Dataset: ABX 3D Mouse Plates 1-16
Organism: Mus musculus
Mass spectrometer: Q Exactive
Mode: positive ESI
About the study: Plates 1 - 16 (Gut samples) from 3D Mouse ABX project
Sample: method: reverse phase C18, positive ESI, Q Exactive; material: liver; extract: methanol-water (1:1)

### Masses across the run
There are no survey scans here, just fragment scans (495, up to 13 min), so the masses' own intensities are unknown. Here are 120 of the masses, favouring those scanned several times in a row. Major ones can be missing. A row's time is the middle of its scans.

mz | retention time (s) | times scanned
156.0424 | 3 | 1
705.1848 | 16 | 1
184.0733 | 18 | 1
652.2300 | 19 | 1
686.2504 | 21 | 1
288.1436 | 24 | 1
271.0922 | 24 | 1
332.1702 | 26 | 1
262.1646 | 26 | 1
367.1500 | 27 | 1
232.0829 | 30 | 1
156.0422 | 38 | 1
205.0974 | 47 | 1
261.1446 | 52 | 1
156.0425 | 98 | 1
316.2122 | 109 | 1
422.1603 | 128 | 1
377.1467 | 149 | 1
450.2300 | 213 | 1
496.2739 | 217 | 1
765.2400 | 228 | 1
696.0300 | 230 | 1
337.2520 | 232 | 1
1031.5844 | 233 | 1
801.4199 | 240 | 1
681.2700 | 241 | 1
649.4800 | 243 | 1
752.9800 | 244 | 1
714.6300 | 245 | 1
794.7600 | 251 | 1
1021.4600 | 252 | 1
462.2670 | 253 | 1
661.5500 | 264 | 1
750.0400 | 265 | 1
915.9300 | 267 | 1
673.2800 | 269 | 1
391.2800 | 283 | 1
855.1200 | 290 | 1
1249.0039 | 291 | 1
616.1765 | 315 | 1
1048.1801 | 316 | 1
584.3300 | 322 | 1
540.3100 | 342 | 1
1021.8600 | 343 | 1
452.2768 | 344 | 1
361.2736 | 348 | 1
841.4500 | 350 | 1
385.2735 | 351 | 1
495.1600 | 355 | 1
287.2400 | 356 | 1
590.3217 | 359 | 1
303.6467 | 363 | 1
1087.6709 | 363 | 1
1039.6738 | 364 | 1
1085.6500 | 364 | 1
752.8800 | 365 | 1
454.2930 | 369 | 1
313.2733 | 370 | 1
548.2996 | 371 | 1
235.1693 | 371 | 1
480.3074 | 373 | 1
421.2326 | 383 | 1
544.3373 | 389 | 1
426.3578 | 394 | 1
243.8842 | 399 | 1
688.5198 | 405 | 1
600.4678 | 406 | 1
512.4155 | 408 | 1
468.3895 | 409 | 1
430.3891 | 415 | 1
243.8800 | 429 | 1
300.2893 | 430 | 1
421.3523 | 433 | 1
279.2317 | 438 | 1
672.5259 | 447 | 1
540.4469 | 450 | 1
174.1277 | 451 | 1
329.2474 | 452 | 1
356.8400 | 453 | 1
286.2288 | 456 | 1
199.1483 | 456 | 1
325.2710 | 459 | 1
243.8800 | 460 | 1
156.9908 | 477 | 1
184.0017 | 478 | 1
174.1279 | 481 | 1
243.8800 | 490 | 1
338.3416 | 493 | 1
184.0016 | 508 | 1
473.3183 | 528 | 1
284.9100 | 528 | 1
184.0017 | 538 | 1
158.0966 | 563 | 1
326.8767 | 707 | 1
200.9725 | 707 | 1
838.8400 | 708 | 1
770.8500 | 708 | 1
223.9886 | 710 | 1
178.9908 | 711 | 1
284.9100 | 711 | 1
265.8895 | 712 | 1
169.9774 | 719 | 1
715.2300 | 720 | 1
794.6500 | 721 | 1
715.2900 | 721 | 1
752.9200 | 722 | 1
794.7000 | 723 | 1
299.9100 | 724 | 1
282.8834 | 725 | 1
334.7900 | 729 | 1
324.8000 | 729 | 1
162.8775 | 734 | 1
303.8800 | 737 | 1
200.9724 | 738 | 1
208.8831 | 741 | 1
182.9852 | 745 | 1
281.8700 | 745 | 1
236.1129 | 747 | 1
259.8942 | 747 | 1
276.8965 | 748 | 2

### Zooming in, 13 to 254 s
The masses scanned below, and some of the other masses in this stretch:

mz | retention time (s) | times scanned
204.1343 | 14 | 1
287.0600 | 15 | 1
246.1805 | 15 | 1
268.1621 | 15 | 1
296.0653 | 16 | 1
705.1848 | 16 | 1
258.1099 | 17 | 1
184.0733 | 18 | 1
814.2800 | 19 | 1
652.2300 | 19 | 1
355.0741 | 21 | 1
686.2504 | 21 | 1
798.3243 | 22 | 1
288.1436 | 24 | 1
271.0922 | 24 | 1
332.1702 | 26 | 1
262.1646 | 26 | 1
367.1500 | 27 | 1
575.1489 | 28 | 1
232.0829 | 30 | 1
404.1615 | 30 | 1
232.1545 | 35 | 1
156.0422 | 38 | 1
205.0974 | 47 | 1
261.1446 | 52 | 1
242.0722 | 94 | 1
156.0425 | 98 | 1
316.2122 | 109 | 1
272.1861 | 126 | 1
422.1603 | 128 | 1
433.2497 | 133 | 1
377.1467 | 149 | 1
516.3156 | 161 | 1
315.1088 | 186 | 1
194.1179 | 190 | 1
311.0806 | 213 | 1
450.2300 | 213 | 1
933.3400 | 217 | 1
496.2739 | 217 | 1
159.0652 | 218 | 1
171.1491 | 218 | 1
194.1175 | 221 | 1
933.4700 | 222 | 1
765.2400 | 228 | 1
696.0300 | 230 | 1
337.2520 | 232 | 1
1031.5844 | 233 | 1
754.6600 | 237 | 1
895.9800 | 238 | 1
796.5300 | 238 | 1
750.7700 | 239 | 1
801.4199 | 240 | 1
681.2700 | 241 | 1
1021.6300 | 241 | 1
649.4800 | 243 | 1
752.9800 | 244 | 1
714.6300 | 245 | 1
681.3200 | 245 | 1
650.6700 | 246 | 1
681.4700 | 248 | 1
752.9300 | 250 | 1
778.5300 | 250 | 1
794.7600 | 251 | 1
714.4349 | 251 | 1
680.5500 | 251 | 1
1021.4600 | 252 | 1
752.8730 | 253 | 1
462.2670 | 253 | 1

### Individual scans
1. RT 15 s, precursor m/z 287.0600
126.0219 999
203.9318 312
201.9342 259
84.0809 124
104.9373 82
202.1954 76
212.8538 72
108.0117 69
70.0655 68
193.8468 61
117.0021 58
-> Fragments with one fitting formula: 84.0809 C5H10N+, 70.0655 C4H8N+.

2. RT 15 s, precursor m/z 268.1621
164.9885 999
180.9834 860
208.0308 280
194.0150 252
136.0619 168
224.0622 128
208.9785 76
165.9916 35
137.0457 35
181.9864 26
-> Ion formula C11H23N3NaO3+; adduct and structure open. This ion alone may not settle the call. Much of the strong signal is not assigned to this ion.

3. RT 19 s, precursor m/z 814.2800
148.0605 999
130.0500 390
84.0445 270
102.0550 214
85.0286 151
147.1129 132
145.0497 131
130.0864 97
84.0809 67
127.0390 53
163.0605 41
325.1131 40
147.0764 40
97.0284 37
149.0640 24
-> Fragments with one fitting formula: 147.1129 C6H15N2O2+, 130.0864 C6H12NO2+, 130.0500 C5H8NO3+, 127.0390 C6H7O3+, 102.0550 C4H8NO2+, 85.0286 C4H5O2+, 84.0809 C5H10N+, 84.0445 C4H6NO+. Commonly read as 84.0445 (glutamate or glutamine fragment), though other structures fit.

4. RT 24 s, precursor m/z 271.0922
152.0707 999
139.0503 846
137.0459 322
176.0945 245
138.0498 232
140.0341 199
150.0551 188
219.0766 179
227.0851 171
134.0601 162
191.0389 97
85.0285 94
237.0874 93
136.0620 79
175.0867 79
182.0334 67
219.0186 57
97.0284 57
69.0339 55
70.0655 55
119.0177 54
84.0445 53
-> Ion formula probably C11H15N2O6+.
Fragment ions:
- 69.0339 C4H5O+
- 70.0655 C4H8N+
- 84.0445 C4H6NO+
- 85.0285 C4H5O2+
- 97.0284 C5H5O2+
- 134.0601 C8H8NO+
- 139.0503 C6H7N2O2+
- 140.0341 C6H6NO3+
- 150.0551 C8H8NO2+
- 152.0707 C8H10NO2+
- 175.0867 C10H11N2O+ (loss of CH4O5)
- 176.0945 C10H12N2O+•
Chance of each structure for C11H14N2O6 [M+H]+:
- 1 Beta-ribofuranosylpyridin-4-one 3-carboxamide, NC(=O)c1cn(C2OC(CO)C(O)C2O)ccc1=O 7%
- O=C(NC1OC(CO)C(O)C1O)c1ncccc1O (in silico) 4%
- Clitidine, N=c1ccn(C2OC(CO)C(O)C2O)cc1C(=O)O 3%
- something else 86%

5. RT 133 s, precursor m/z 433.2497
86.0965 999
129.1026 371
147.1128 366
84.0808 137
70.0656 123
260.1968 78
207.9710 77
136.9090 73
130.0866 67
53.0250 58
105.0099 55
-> C19H37N4O5S+; most likely C19H36N4O5S as [M+H]+. No structure assigned. Class: Polypeptides.
Fragment ions:
- 70.0656 C4H8N+
- 84.0808 C5H10N+
- 86.0965 C5H12N+
- 129.1026 C6H13N2O+
- 130.0866 C6H12NO2+
- 147.1128 C6H15N2O2+
- 260.1968 C12H26N3O3+

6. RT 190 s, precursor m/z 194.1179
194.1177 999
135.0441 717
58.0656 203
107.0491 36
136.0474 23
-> Tentatively (4-carboxyphenyl)methyl-trimethylazanium, C[N+](C)(C)Cc1ccc(C(=O)O)cc1 (C11H16NO2, [M]+).
Fragment ions:
- 58.0656 C3H8N+
- 107.0491 C7H7O+ (loss of C4H9NO)
- 135.0441 C8H7O2+ (loss of C3H9N)
- 194.1177 precursor
Chance of each structure for C11H16NO2 [M]+:
- (4-carboxyphenyl)methyl-trimethylazanium, C[N+](C)(C)Cc1ccc(C(=O)O)cc1 58%
- (3-carboxyphenyl)methyl-trimethylazanium, C[N+](C)(C)Cc1cccc(C(=O)O)c1 6%
- something else 36%

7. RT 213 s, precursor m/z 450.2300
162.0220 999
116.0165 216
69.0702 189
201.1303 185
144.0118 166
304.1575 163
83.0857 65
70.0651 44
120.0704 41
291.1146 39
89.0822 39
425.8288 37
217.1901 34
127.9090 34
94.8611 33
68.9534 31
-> Fragments with one fitting formula: 83.0857 C6H11+, 69.0702 C5H9+. Ranked ion formulas (unconfirmed): C24H36NO5S+, score 0.18.

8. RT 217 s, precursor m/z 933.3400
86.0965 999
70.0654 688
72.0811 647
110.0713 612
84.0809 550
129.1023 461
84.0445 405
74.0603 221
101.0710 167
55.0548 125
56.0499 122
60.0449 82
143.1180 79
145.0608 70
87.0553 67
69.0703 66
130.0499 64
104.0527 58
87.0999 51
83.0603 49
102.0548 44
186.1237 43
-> Fragments with one fitting formula: 145.0608 C5H9N2O3+, 143.1180 C7H15N2O+, 130.0499 C5H8NO3+, 129.1023 C6H13N2O+, 110.0713 C5H8N3+, 101.0710 C4H9N2O+, 87.0553 C3H7N2O+, 86.0965 C5H12N+, 84.0809 C5H10N+, 84.0445 C4H6NO+, 74.0603 C3H8NO+, 72.0811 C4H10N+, 70.0654 C4H8N+, 69.0703 C5H9+, 60.0449 C2H6NO+, 56.0499 C3H6N+, 55.0548 C4H7+. Commonly read as 110.0713 (histidine immonium), 86.0965 (leucine or isoleucine immonium), 84.0809 (lysine or pipecolate immonium), though other structures fit.

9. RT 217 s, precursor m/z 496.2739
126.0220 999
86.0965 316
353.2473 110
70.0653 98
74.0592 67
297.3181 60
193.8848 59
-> Ion formula probably C26H42NO6S+. This scan alone may not settle the call.
Fragment ions:
- 70.0653 C4H8N+
- 74.0592 C3H8NO+
- 86.0965 C5H12N+
- 126.0220 C2H8NO3S+
- 353.2473 C24H33O2+
Chance of each structure:
- 7-oxo-taurodeoxycholate, CC(CCC(=O)NCCS(=O)(=O)O)C1CCC2C3C(=O)CC4CC(O)CCC4(C)C3CC(O)C12C as [M+H-H2O]+ 15%
- CC(CCC(=O)NCCS(=O)(=O)O)C1CCC2C3=CCC4CC(O)CCC4(C)C3CC(=O)C21C as [M+H]+ (in silico) 5%
- something else 80%

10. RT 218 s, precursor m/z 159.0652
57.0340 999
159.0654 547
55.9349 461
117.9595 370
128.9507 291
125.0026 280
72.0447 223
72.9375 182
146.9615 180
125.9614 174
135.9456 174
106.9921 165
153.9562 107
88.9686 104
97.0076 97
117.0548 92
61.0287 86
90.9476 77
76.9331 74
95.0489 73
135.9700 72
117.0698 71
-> Ion formula probably C7H11O4+.

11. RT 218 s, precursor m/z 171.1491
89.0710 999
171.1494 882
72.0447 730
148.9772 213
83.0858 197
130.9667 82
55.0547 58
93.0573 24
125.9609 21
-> C9H19N2O+; most likely C9H18N2O as [M+H]+. No structure assigned.
Fragment ions:
- 55.0547 C4H7+
- 72.0447 C3H6NO+ (loss of C6H13N)
- 83.0858 C6H11+ (loss of C3H8N2O)
- 89.0710 C3H9N2O+ (loss of C6H10)
- 171.1494 precursor
Chance of each structure for C9H18N2O [M+H]+:
- 3-Cyclohexyl-1,1-dimethylurea, CN(C)C(=O)NC1CCCCC1 28%
- something else 72%

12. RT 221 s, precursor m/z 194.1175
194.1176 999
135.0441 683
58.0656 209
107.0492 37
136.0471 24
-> Tentatively (4-carboxyphenyl)methyl-trimethylazanium, C[N+](C)(C)Cc1ccc(C(=O)O)cc1 (C11H16NO2, [M]+).
Fragment ions:
- 58.0656 C3H8N+
- 107.0492 C7H7O+ (loss of C4H9NO)
- 135.0441 C8H7O2+ (loss of C3H9N)
- 194.1176 precursor
Chance of each structure for C11H16NO2 [M]+:
- (4-carboxyphenyl)methyl-trimethylazanium, C[N+](C)(C)Cc1ccc(C(=O)O)cc1 58%
- (3-carboxyphenyl)methyl-trimethylazanium, C[N+](C)(C)Cc1cccc(C(=O)O)c1 6%
- something else 36%

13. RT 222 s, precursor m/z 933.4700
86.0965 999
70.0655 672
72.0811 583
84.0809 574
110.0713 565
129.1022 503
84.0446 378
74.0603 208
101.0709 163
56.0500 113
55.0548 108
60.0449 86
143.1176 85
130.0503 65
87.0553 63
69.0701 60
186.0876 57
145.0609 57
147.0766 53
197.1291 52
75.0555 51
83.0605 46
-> Fragments with one fitting formula: 147.0766 C5H11N2O3+, 145.0609 C5H9N2O3+, 130.0503 C5H8NO3+, 129.1022 C6H13N2O+, 110.0713 C5H8N3+, 101.0709 C4H9N2O+, 87.0553 C3H7N2O+, 86.0965 C5H12N+, 84.0809 C5H10N+, 84.0446 C4H6NO+, 75.0555 C2H7N2O+, 74.0603 C3H8NO+, 72.0811 C4H10N+, 70.0655 C4H8N+, 69.0701 C5H9+, 60.0449 C2H6NO+, 56.0500 C3H6N+, 55.0548 C4H7+. Commonly read as 110.0713 (histidine immonium), 86.0965 (leucine or isoleucine immonium), 84.0809 (lysine or pipecolate immonium), though other structures fit.

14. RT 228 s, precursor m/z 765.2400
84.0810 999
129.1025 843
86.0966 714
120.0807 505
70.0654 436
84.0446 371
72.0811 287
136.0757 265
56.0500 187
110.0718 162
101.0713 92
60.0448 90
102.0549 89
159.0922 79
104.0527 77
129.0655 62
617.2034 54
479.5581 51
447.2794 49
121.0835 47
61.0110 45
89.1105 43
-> Fragments with one fitting formula: 159.0922 C10H11N2+, 136.0757 C8H10NO+, 129.1025 C6H13N2O+, 129.0655 C5H9N2O2+, 120.0807 C8H10N+, 102.0549 C4H8NO2+, 101.0713 C4H9N2O+, 86.0966 C5H12N+, 84.0810 C5H10N+, 84.0446 C4H6NO+, 72.0811 C4H10N+, 70.0654 C4H8N+, 60.0448 C2H6NO+, 56.0500 C3H6N+. Commonly read as 136.0757 (tyrosine immonium), 120.0807 (phenylalanine immonium), 86.0966 (leucine or isoleucine immonium), though other structures fit.

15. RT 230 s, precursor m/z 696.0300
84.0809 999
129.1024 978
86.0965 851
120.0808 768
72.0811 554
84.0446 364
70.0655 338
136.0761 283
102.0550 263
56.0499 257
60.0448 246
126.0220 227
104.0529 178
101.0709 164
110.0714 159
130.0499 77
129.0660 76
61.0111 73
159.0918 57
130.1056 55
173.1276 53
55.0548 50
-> Fragments with one fitting formula: 159.0918 C10H11N2+, 136.0761 C8H10NO+, 130.0499 C5H8NO3+, 129.1024 C6H13N2O+, 129.0660 C5H9N2O2+, 120.0808 C8H10N+, 110.0714 C5H8N3+, 102.0550 C4H8NO2+, 101.0709 C4H9N2O+, 86.0965 C5H12N+, 84.0809 C5H10N+, 84.0446 C4H6NO+, 72.0811 C4H10N+, 70.0655 C4H8N+, 60.0448 C2H6NO+, 56.0499 C3H6N+, 55.0548 C4H7+. Commonly read as 136.0761 (tyrosine immonium), 120.0808 (phenylalanine immonium), 110.0714 (histidine immonium), though other structures fit.

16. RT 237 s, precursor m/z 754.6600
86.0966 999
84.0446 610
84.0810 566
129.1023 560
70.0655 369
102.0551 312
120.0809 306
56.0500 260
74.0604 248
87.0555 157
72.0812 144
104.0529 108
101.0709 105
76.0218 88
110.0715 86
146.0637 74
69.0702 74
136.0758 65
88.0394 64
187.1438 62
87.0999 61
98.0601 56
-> Fragments with one fitting formula: 136.0758 C8H10NO+, 129.1023 C6H13N2O+, 120.0809 C8H10N+, 110.0715 C5H8N3+, 102.0551 C4H8NO2+, 101.0709 C4H9N2O+, 98.0601 C5H8NO+, 88.0394 C3H6NO2+, 87.0555 C3H7N2O+, 86.0966 C5H12N+, 84.0810 C5H10N+, 84.0446 C4H6NO+, 74.0604 C3H8NO+, 72.0812 C4H10N+, 70.0655 C4H8N+, 69.0702 C5H9+, 56.0500 C3H6N+. Commonly read as 120.0809 (phenylalanine immonium), 86.0966 (leucine or isoleucine immonium), 84.0810 (lysine or pipecolate immonium), though other structures fit.

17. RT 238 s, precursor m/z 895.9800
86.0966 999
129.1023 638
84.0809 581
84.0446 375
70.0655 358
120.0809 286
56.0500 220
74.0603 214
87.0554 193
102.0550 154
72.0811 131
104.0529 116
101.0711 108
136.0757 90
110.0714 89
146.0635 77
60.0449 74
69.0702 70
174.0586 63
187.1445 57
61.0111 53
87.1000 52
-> Fragments with one fitting formula: 136.0757 C8H10NO+, 129.1023 C6H13N2O+, 120.0809 C8H10N+, 110.0714 C5H8N3+, 102.0550 C4H8NO2+, 101.0711 C4H9N2O+, 87.0554 C3H7N2O+, 86.0966 C5H12N+, 84.0809 C5H10N+, 84.0446 C4H6NO+, 74.0603 C3H8NO+, 72.0811 C4H10N+, 70.0655 C4H8N+, 69.0702 C5H9+, 60.0449 C2H6NO+, 56.0500 C3H6N+. Commonly read as 120.0809 (phenylalanine immonium), 86.0966 (leucine or isoleucine immonium), 84.0809 (lysine or pipecolate immonium), though other structures fit.

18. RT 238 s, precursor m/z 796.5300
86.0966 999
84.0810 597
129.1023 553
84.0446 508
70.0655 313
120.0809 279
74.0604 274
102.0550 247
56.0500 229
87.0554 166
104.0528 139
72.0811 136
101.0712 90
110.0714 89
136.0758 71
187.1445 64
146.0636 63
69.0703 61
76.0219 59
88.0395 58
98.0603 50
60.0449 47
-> Fragments with one fitting formula: 136.0758 C8H10NO+, 129.1023 C6H13N2O+, 120.0809 C8H10N+, 110.0714 C5H8N3+, 102.0550 C4H8NO2+, 101.0712 C4H9N2O+, 98.0603 C5H8NO+, 88.0395 C3H6NO2+, 87.0554 C3H7N2O+, 86.0966 C5H12N+, 84.0810 C5H10N+, 84.0446 C4H6NO+, 74.0604 C3H8NO+, 72.0811 C4H10N+, 70.0655 C4H8N+, 69.0703 C5H9+, 56.0500 C3H6N+. Commonly read as 120.0809 (phenylalanine immonium), 86.0966 (leucine or isoleucine immonium), 84.0810 (lysine or pipecolate immonium), though other structures fit.

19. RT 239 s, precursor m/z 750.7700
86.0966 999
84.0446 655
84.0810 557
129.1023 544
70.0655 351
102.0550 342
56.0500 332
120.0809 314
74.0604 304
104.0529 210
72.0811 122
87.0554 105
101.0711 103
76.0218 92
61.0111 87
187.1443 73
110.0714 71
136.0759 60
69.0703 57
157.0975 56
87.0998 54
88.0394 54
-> Fragments with one fitting formula: 136.0759 C8H10NO+, 120.0809 C8H10N+, 102.0550 C4H8NO2+, 88.0394 C3H6NO2+, 86.0966 C5H12N+, 84.0810 C5H10N+, 84.0446 C4H6NO+, 74.0604 C3H8NO+, 72.0811 C4H10N+, 70.0655 C4H8N+, 69.0703 C5H9+, 56.0500 C3H6N+. Commonly read as 120.0809 (phenylalanine immonium), 86.0966 (leucine or isoleucine immonium), 84.0810 (lysine or pipecolate immonium), though other structures fit. Ranked ion formulas (unconfirmed): C49H100NO3+, score 0.59.

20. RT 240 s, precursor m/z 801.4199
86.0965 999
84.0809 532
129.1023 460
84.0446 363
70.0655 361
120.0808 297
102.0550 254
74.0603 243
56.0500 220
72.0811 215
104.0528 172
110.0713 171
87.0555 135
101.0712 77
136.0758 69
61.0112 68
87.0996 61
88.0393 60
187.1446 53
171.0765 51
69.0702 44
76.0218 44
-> Fragments with one fitting formula: 171.0765 C7H11N2O3+, 136.0758 C8H10NO+, 129.1023 C6H13N2O+, 120.0808 C8H10N+, 110.0713 C5H8N3+, 102.0550 C4H8NO2+, 101.0712 C4H9N2O+, 88.0393 C3H6NO2+, 87.0555 C3H7N2O+, 86.0965 C5H12N+, 84.0809 C5H10N+, 84.0446 C4H6NO+, 74.0603 C3H8NO+, 72.0811 C4H10N+, 70.0655 C4H8N+, 56.0500 C3H6N+. Commonly read as 120.0808 (phenylalanine immonium), 110.0713 (histidine immonium), 86.0965 (leucine or isoleucine immonium), though other structures fit.

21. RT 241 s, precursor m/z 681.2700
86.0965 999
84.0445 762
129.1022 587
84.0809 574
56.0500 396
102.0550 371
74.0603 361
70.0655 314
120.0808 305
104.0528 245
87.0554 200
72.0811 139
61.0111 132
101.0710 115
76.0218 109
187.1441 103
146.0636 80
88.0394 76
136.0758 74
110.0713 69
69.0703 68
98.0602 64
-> Fragments with one fitting formula: 136.0758 C8H10NO+, 129.1022 C6H13N2O+, 120.0808 C8H10N+, 110.0713 C5H8N3+, 102.0550 C4H8NO2+, 101.0710 C4H9N2O+, 98.0602 C5H8NO+, 88.0394 C3H6NO2+, 87.0554 C3H7N2O+, 86.0965 C5H12N+, 84.0809 C5H10N+, 84.0445 C4H6NO+, 74.0603 C3H8NO+, 72.0811 C4H10N+, 70.0655 C4H8N+, 69.0703 C5H9+, 56.0500 C3H6N+. Commonly read as 120.0808 (phenylalanine immonium), 86.0965 (leucine or isoleucine immonium), 84.0809 (lysine or pipecolate immonium), though other structures fit.

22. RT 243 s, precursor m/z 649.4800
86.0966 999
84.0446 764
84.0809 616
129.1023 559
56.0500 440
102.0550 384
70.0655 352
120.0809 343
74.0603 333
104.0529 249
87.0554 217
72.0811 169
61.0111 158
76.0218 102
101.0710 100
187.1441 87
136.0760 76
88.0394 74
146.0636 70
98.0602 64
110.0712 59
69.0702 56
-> Fragments with one fitting formula: 136.0760 C8H10NO+, 129.1023 C6H13N2O+, 120.0809 C8H10N+, 110.0712 C5H8N3+, 102.0550 C4H8NO2+, 101.0710 C4H9N2O+, 98.0602 C5H8NO+, 88.0394 C3H6NO2+, 87.0554 C3H7N2O+, 86.0966 C5H12N+, 84.0809 C5H10N+, 84.0446 C4H6NO+, 74.0603 C3H8NO+, 72.0811 C4H10N+, 70.0655 C4H8N+, 69.0702 C5H9+, 56.0500 C3H6N+. Commonly read as 120.0809 (phenylalanine immonium), 86.0966 (leucine or isoleucine immonium), 84.0809 (lysine or pipecolate immonium), though other structures fit. Ranked ion formulas (unconfirmed): C34H69N2O7S+, score 0.12.

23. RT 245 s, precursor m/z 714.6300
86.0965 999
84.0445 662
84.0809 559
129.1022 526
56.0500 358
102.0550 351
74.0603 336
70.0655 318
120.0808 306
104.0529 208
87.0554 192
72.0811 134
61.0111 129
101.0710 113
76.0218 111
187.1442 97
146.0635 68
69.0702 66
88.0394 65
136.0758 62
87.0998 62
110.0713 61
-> Fragments with one fitting formula: 136.0758 C8H10NO+, 129.1022 C6H13N2O+, 120.0808 C8H10N+, 110.0713 C5H8N3+, 102.0550 C4H8NO2+, 101.0710 C4H9N2O+, 88.0394 C3H6NO2+, 87.0554 C3H7N2O+, 86.0965 C5H12N+, 84.0809 C5H10N+, 84.0445 C4H6NO+, 74.0603 C3H8NO+, 72.0811 C4H10N+, 70.0655 C4H8N+, 69.0702 C5H9+, 56.0500 C3H6N+. Commonly read as 120.0808 (phenylalanine immonium), 86.0965 (leucine or isoleucine immonium), 84.0809 (lysine or pipecolate immonium), though other structures fit.

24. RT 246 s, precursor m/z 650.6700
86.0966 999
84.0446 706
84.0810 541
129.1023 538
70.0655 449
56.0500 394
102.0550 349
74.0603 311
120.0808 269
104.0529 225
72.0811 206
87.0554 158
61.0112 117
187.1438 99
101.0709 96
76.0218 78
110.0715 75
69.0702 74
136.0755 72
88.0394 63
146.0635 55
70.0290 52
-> Fragments with one fitting formula: 129.1023 C6H13N2O+, 120.0808 C8H10N+, 102.0550 C4H8NO2+, 101.0709 C4H9N2O+, 88.0394 C3H6NO2+, 87.0554 C3H7N2O+, 86.0966 C5H12N+, 84.0810 C5H10N+, 84.0446 C4H6NO+, 74.0603 C3H8NO+, 72.0811 C4H10N+, 70.0655 C4H8N+, 70.0290 C3H4NO+, 69.0702 C5H9+, 56.0500 C3H6N+. Commonly read as 120.0808 (phenylalanine immonium), 86.0966 (leucine or isoleucine immonium), 84.0810 (lysine or pipecolate immonium), though other structures fit.

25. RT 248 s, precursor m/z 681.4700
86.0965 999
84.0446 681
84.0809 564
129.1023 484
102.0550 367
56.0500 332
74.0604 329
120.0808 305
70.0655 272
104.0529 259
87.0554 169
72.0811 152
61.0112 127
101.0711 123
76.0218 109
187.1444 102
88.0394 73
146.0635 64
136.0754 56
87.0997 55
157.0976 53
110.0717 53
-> Fragments with one fitting formula: 157.0976 C7H13N2O2+, 129.1023 C6H13N2O+, 120.0808 C8H10N+, 102.0550 C4H8NO2+, 101.0711 C4H9N2O+, 88.0394 C3H6NO2+, 87.0554 C3H7N2O+, 86.0965 C5H12N+, 84.0809 C5H10N+, 84.0446 C4H6NO+, 74.0604 C3H8NO+, 72.0811 C4H10N+, 70.0655 C4H8N+, 56.0500 C3H6N+. Commonly read as 120.0808 (phenylalanine immonium), 86.0965 (leucine or isoleucine immonium), 84.0809 (lysine or pipecolate immonium), though other structures fit.

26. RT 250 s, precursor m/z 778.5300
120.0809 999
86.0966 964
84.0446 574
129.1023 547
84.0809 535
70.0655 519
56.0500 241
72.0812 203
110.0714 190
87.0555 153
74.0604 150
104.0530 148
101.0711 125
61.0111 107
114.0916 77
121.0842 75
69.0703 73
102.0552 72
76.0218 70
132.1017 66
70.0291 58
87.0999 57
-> Fragments with one fitting formula: 129.1023 C6H13N2O+, 120.0809 C8H10N+, 114.0916 C6H12NO+, 110.0714 C5H8N3+, 102.0552 C4H8NO2+, 101.0711 C4H9N2O+, 87.0555 C3H7N2O+, 86.0966 C5H12N+, 84.0809 C5H10N+, 84.0446 C4H6NO+, 74.0604 C3H8NO+, 72.0812 C4H10N+, 70.0655 C4H8N+, 70.0291 C3H4NO+, 69.0703 C5H9+, 56.0500 C3H6N+. Commonly read as 120.0809 (phenylalanine immonium), 110.0714 (histidine immonium), 86.0966 (leucine or isoleucine immonium), though other structures fit.

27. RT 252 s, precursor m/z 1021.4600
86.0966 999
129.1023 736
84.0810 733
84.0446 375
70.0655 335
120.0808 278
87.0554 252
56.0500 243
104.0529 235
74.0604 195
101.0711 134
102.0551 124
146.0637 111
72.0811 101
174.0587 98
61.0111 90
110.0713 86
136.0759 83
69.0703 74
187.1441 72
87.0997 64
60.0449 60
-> Fragments with one fitting formula: 136.0759 C8H10NO+, 129.1023 C6H13N2O+, 120.0808 C8H10N+, 110.0713 C5H8N3+, 102.0551 C4H8NO2+, 101.0711 C4H9N2O+, 87.0554 C3H7N2O+, 86.0966 C5H12N+, 84.0810 C5H10N+, 84.0446 C4H6NO+, 74.0604 C3H8NO+, 72.0811 C4H10N+, 70.0655 C4H8N+, 69.0703 C5H9+, 60.0449 C2H6NO+, 56.0500 C3H6N+. Commonly read as 120.0808 (phenylalanine immonium), 86.0966 (leucine or isoleucine immonium), 84.0810 (lysine or pipecolate immonium), though other structures fit.

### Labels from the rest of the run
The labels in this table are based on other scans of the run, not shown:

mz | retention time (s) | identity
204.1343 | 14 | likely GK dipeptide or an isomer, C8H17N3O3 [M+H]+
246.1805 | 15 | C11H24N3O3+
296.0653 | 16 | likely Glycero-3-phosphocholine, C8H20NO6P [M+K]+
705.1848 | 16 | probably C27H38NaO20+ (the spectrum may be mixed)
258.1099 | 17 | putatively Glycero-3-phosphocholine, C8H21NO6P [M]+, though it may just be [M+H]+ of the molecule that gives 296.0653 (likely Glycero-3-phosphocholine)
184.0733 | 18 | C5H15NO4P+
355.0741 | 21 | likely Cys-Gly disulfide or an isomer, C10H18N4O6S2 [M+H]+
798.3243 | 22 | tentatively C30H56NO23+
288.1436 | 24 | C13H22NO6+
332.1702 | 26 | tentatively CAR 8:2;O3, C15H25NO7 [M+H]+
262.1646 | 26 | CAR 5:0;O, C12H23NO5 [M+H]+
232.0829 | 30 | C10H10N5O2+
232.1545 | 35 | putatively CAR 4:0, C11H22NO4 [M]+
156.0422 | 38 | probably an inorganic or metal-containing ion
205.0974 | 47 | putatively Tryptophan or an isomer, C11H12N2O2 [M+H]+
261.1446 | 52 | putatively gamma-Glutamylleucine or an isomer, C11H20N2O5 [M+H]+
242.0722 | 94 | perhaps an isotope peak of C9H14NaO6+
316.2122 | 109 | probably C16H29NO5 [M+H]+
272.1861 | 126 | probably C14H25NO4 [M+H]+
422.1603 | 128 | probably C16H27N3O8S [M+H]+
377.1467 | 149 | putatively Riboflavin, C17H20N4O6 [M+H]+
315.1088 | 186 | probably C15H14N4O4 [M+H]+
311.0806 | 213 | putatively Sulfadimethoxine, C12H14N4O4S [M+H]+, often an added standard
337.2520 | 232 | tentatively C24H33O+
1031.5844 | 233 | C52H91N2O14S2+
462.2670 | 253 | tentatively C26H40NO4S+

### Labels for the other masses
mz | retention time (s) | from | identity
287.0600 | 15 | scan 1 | unassigned
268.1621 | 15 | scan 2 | probably C11H23N3NaO3+ (the spectrum may be mixed)
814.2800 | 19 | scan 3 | unassigned
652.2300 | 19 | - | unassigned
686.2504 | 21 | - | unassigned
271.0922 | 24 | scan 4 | tentatively C11H15N2O6+
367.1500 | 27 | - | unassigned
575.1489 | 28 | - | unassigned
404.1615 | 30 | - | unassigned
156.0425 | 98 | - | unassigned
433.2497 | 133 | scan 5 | probably C19H36N4O5S [M+H]+
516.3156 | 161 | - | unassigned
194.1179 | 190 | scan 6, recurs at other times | tentatively (4-carboxyphenyl)methyl-trimethylazanium, C11H16NO2 [M]+, usually a lab contaminant (perhaps background, or a peak's tail)
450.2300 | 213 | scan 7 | unassigned
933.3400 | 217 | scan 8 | unassigned
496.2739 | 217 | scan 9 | tentatively C26H42NO6S+
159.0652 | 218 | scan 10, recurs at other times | tentatively C7H11O4+ (perhaps background, or a peak's tail)
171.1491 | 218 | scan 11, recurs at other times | probably C9H18N2O [M+H]+ (perhaps background, or a peak's tail)
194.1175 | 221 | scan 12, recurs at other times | tentatively (4-carboxyphenyl)methyl-trimethylazanium, C11H16NO2 [M]+, usually a lab contaminant (perhaps background, or a peak's tail)
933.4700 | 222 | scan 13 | unassigned
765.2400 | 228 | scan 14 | unassigned
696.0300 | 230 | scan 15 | unassigned
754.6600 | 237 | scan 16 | unassigned
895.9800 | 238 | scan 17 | unassigned
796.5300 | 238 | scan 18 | unassigned
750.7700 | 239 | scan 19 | unassigned
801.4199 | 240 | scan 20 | unassigned
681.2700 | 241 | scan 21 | unassigned
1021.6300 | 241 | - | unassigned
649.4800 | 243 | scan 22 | unassigned
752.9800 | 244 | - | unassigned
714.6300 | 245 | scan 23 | unassigned
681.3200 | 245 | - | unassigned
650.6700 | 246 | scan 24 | unassigned
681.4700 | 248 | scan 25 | unassigned
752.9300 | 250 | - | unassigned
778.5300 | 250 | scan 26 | unassigned
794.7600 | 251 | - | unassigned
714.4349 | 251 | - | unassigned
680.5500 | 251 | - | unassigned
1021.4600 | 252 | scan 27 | unassigned
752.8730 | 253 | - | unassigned